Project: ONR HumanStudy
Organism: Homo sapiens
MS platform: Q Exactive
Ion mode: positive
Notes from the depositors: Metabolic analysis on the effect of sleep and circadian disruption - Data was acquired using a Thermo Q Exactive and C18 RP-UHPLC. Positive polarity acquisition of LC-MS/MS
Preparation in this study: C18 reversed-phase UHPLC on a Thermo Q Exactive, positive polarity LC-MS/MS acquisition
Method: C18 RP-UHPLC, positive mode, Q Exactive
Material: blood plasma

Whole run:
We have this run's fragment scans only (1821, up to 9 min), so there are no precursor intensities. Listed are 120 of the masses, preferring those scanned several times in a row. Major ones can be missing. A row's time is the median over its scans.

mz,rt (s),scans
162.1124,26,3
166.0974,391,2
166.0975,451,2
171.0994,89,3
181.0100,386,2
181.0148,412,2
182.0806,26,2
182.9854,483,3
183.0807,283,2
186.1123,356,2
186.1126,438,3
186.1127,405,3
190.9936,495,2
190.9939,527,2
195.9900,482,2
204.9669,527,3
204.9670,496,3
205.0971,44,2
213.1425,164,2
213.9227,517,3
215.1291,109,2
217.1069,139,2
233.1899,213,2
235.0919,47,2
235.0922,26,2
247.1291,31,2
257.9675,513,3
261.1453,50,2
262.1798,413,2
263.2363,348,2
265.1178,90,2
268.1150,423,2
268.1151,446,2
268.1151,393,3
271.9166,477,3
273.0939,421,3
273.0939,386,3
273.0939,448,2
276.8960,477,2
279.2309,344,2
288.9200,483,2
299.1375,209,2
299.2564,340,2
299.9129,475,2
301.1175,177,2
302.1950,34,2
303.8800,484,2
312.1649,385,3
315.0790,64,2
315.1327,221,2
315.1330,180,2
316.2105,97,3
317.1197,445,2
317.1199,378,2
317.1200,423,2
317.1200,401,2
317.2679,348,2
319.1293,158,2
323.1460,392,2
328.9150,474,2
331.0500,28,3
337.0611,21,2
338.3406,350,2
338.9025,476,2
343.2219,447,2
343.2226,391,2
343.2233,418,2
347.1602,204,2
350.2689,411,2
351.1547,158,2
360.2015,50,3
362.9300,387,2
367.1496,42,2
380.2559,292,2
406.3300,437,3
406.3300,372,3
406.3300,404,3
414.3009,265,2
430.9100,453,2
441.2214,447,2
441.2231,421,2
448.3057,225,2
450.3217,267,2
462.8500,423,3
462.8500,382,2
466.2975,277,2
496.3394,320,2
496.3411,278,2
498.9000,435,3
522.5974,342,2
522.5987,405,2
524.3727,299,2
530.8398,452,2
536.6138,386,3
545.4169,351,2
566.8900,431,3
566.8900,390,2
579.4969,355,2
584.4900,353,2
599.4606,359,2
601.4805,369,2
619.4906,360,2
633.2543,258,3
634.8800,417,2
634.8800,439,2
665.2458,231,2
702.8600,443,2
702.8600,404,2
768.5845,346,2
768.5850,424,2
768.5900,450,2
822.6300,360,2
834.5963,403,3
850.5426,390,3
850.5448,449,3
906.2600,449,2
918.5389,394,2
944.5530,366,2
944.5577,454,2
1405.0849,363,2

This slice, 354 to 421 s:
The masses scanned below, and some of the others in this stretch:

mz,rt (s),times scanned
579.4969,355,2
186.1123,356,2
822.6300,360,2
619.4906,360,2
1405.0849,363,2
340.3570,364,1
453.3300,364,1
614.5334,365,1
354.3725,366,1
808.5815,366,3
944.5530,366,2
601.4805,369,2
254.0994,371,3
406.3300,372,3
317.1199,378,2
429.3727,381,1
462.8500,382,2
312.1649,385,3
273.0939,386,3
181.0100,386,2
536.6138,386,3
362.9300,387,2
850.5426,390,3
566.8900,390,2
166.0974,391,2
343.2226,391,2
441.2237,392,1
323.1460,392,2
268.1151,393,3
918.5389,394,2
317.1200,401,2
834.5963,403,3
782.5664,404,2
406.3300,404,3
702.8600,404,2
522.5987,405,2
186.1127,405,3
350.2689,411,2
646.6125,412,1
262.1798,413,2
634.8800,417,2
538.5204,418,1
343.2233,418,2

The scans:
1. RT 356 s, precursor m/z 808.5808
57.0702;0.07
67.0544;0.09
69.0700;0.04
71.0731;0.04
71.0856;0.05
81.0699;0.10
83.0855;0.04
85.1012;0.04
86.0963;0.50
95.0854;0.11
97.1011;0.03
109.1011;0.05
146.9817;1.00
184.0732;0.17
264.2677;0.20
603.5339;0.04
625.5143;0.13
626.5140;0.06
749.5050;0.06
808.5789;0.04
Ion C44H84NNaO8P+, likely [M+Na]+ of C44H84NO8P; structure open. Confidence 0.73. Likely class: Glycerophospholipids.
Assigned peaks:
57.0702 C4H9+
67.0544 C5H7+
71.0856 C5H11+
81.0699 C6H9+
86.0963 C5H12N+
95.0854 C7H11+
109.1011 C8H13+
146.9817 C2H5NaO4P+
264.2677 C18H34N+
749.5050 C41H75NaO8P+ loss of C3H9N
808.5789 precursor

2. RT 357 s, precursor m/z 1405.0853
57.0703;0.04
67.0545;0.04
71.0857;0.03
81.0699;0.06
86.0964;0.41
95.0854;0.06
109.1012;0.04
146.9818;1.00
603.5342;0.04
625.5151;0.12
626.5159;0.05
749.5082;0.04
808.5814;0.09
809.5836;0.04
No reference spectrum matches. No confident formula. Fragments with one fitting formula: 95.0854 C7H11+, 86.0964 C5H12N+, 81.0699 C6H9+.

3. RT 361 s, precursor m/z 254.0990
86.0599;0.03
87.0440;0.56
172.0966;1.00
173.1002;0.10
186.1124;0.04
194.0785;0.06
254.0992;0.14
[M+Na]+ of C10H17NO5; best candidate, uncertain: 2-[acetyl(2-acetyloxyethyl)amino]ethyl acetate, CC(=O)OCCN(CCOC(C)=O)C(C)=O. Confidence 0.65. Likely class: Carboxylic acids and derivatives.
Ranked candidates for C10H17NO5 [M+Na]+:
2-[acetyl(2-acetyloxyethyl)amino]ethyl acetate, CC(=O)OCCN(CCOC(C)=O)C(C)=O 65%
something else 35%
Assigned peaks:
87.0440 C4H7O2+ loss of C6H10NNaO3
172.0966 C8H14NO3+ loss of C2H3NaO2
194.0785 C8H13NNaO3+ loss of C2H4O2
254.0992 precursor

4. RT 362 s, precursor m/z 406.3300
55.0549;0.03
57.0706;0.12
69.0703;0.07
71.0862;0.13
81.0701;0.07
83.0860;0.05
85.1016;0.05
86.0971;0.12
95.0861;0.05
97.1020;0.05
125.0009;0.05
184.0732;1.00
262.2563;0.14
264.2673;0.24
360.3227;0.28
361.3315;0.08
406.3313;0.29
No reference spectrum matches. No confident formula. Fragments with one fitting formula: 95.0861 C7H11+, 86.0971 C5H12N+, 85.1016 C6H13+, 83.0860 C6H11+, 81.0701 C6H9+, 71.0862 C5H11+, 69.0703 C5H9+, 57.0706 C4H9+.

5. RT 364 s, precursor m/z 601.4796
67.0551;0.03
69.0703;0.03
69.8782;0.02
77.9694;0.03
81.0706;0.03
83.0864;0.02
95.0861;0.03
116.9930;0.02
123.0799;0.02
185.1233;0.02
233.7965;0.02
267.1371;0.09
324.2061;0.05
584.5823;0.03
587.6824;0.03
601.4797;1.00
Ion formula C36H66NaO5+; adduct and structure open. This ion alone may not settle the call.

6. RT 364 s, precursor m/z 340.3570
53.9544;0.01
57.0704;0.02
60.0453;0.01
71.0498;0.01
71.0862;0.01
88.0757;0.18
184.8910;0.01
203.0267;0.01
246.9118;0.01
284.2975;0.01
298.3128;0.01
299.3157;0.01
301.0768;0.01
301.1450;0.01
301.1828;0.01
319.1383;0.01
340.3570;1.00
Ion formula C22H46NO+; adduct and structure open. This scan alone may not settle the call. Confidence 0.96.
Ranked candidates for C22H45NO [M+H]+:
4-octadecylmorpholine, CCCCCCCCCCCCCCCCCCN1CCOCC1 13%
Docosanamide, CCCCCCCCCCCCCCCCCCCCCC(N)=O 10%
4-(16-methylheptadecyl)morpholine, CC(C)CCCCCCCCCCCCCCCN1CCOCC1 4%
something else 73%
Assigned peaks:
57.0704 C4H9+
60.0453 C2H6NO+
71.0498 C4H7O+
71.0862 C5H11+
88.0757 C4H10NO+
340.3570 precursor

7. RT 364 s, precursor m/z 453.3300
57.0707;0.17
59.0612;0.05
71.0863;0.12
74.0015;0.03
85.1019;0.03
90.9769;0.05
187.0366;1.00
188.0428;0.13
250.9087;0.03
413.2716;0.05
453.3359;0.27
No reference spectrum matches. No confident formula. Fragments with one fitting formula: 71.0863 C5H11+, 59.0612 C2H7N2+, 57.0707 C4H9+.

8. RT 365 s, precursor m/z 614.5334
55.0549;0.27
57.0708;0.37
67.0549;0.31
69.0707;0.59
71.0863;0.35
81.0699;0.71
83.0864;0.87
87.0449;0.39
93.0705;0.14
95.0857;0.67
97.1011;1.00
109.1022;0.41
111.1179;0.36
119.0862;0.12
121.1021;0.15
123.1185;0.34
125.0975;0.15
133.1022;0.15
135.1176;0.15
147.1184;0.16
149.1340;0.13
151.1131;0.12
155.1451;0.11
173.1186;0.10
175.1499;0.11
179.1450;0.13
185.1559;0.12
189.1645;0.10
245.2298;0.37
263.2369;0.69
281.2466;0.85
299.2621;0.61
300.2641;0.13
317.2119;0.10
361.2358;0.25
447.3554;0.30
Best ion formula, uncertain: C36H72NO6+. Confidence 0.62.
Assigned peaks:
55.0549 C4H7+
57.0708 C4H9+
67.0549 C5H7+
69.0707 C5H9+
71.0863 C5H11+
81.0699 C6H9+
83.0864 C6H11+
87.0449 C4H7O2+
93.0705 C7H9+
95.0857 C7H11+
97.1011 C7H13+
119.0862 C9H11+
121.1021 C9H13+
135.1176 C10H15+
189.1645 C14H21+
263.2369 C18H31O+
281.2466 C18H33O2+
299.2621 C21H33N+•
317.2119 C20H29O3+

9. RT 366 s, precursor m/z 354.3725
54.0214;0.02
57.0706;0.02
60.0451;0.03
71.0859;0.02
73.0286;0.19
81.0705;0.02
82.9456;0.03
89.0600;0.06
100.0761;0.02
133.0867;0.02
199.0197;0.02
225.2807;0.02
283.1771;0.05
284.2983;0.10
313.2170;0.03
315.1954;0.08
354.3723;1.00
Best ion formula, uncertain: C23H48NO+. This scan alone may not settle the call.

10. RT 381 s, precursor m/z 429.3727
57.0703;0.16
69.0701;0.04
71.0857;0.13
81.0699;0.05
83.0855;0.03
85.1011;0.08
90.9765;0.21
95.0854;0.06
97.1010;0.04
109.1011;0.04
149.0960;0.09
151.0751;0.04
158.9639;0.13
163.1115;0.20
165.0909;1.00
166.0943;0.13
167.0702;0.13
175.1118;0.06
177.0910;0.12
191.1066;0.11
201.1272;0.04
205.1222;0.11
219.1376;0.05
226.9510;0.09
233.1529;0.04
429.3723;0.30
Ion formula C29H49O2+; adduct and structure open. Confidence 0.99. Likely class: Prenol lipids.
Ranked candidates:
Cc1c(C)c2c(c(C)c1O)C=CC(C)(CCCC(C)CCCC(C)CCCC(C)C)O2 as [M+H]+ 12%
Tocopherylquinone, CC1=C(C)C(=O)C(CCC(C)(O)CCCC(C)CCCC(C)CCCC(C)C)=C(C)C1=O as [M+H-H2O]+ 9%
Cc1c(C)c2c(c(C)c1O)CCC(C)(CCCC(C)CCCC(C)CCCC(C)(C)O)O2 as [M+H-H2O]+ 4%
13-hydroxy-alpha-tocopherol, Cc1c(C)c2c(c(C)c1O)CCC(C)(CCCC(C)CCCC(C)CCCC(C)CO)O2 as [M+H-H2O]+ 3%
something else 72%
Assigned peaks:
57.0703 C4H9+
69.0701 C5H9+
71.0857 C5H11+
81.0699 C6H9+
85.1011 C6H13+
95.0854 C7H11+
149.0960 C10H13O+
151.0751 C9H11O2+
163.1115 C11H15O+
165.0909 C10H13O2+
175.1118 C12H15O+
177.0910 C11H13O2+
191.1066 C12H15O2+
205.1222 C13H17O2+
219.1376 C14H19O2+
233.1529 C15H21O2+ loss of C14H28
429.3723 precursor

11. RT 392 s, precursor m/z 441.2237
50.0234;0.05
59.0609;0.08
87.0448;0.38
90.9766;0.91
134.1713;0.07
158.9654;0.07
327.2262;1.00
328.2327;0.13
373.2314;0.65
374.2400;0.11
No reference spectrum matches. No confident formula. Fragments with one fitting formula: 87.0448 C4H7O2+, 59.0609 C2H7N2+.

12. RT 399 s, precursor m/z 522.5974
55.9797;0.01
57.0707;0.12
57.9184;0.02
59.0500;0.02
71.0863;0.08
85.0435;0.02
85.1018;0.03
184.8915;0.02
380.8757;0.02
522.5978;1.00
Ion formula C36H76N+; adduct and structure open. Confidence 1.00. Likely class: Organonitrogen compounds.
Assigned peaks:
57.0707 C4H9+
71.0863 C5H11+
85.1018 C6H13+
522.5978 precursor

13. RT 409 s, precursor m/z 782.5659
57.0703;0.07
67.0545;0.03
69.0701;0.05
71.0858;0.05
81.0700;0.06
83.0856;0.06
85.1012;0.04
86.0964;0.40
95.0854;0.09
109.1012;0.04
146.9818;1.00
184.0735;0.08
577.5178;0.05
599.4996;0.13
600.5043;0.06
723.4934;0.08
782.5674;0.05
[M+Na]+ of PC 34:1, C42H82NO8P. Confidence 0.93.
Assigned peaks:
57.0703 C4H9+
69.0701 C5H9+
71.0858 C5H11+
81.0700 C6H9+
83.0856 C6H11+
86.0964 C5H12N+
95.0854 C7H11+
109.1012 C8H13+
146.9818 C2H5NaO4P+
723.4934 C39H73NaO8P+ loss of C3H9N
782.5674 precursor

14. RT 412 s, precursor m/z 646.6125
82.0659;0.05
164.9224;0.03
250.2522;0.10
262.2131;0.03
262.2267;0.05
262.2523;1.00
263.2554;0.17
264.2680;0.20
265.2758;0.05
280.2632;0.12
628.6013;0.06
Ion C42H80NO3+, likely [M+H]+ of C42H79NO3; structure open. Confidence 0.97. Likely class: Sphingolipids.
Assigned peaks:
82.0659 C5H8N+
250.2522 C17H32N+
262.2523 C18H32N+
264.2680 C18H34N+
280.2632 C18H34NO+
628.6013 C42H78NO2+ loss of H2O

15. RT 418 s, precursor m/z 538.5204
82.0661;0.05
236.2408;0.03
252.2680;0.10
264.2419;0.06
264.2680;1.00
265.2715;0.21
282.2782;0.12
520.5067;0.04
Level 3: Cer 18:1;O2/16:0 | C34H67NO3 | [M+H]+.
Assigned peaks:
82.0661 C5H8N+
252.2680 C17H34N+
264.2680 C18H34N+
282.2782 C18H36NO+
520.5067 C34H66NO2+ loss of H2O

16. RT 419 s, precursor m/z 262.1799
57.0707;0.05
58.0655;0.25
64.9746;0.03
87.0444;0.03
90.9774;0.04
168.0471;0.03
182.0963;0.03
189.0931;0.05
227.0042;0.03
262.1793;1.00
Ion formula C16H24NO2+; adduct and structure open. Confidence 1.00.
Assigned peaks:
57.0707 C4H9+
58.0655 C3H8N+
87.0444 C4H7O2+ loss of C12H17N
182.0963 C13H12N+
262.1793 precursor

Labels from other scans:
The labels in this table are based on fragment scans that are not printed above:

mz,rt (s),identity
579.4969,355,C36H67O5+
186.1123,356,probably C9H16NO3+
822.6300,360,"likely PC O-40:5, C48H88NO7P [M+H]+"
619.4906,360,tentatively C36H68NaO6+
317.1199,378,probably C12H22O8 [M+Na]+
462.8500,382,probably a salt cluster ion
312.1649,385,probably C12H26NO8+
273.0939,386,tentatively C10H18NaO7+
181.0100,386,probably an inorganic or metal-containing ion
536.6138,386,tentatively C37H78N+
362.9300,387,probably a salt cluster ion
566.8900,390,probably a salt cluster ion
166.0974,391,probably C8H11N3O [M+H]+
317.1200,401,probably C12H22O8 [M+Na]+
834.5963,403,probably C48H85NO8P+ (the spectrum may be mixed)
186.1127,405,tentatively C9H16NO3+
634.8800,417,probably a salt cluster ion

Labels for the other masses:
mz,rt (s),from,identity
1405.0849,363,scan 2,unlabelled
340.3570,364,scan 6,probably C22H46NO+
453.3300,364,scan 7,unlabelled
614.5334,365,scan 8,tentatively C36H72NO6+
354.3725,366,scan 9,tentatively C23H48NO+
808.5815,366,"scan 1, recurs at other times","probably C44H84NO8P [M+Na]+ (perhaps background, or a peak's tail)"
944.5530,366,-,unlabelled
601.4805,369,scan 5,probably C36H66NaO5+
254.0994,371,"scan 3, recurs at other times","tentatively 2-[acetyl(2-acetyloxyethyl)amino]ethyl acetate, C10H17NO5 [M+Na]+, usually a lab contaminant (perhaps background, or a peak's tail)"
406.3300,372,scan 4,unlabelled
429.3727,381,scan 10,C29H49O2+
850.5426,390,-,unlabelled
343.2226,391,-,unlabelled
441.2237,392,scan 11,unlabelled
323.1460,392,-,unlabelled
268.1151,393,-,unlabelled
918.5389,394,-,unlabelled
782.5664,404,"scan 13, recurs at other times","PC 34:1, C42H82NO8P [M+Na]+ (perhaps background, or a peak's tail)"
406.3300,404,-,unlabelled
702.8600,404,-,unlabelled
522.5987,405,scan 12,C36H76N+
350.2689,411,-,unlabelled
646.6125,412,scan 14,probably C42H79NO3 [M+H]+
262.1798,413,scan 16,C16H24NO2+
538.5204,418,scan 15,"Cer 18:1;O2/16:0, C34H67NO3 [M+H]+"
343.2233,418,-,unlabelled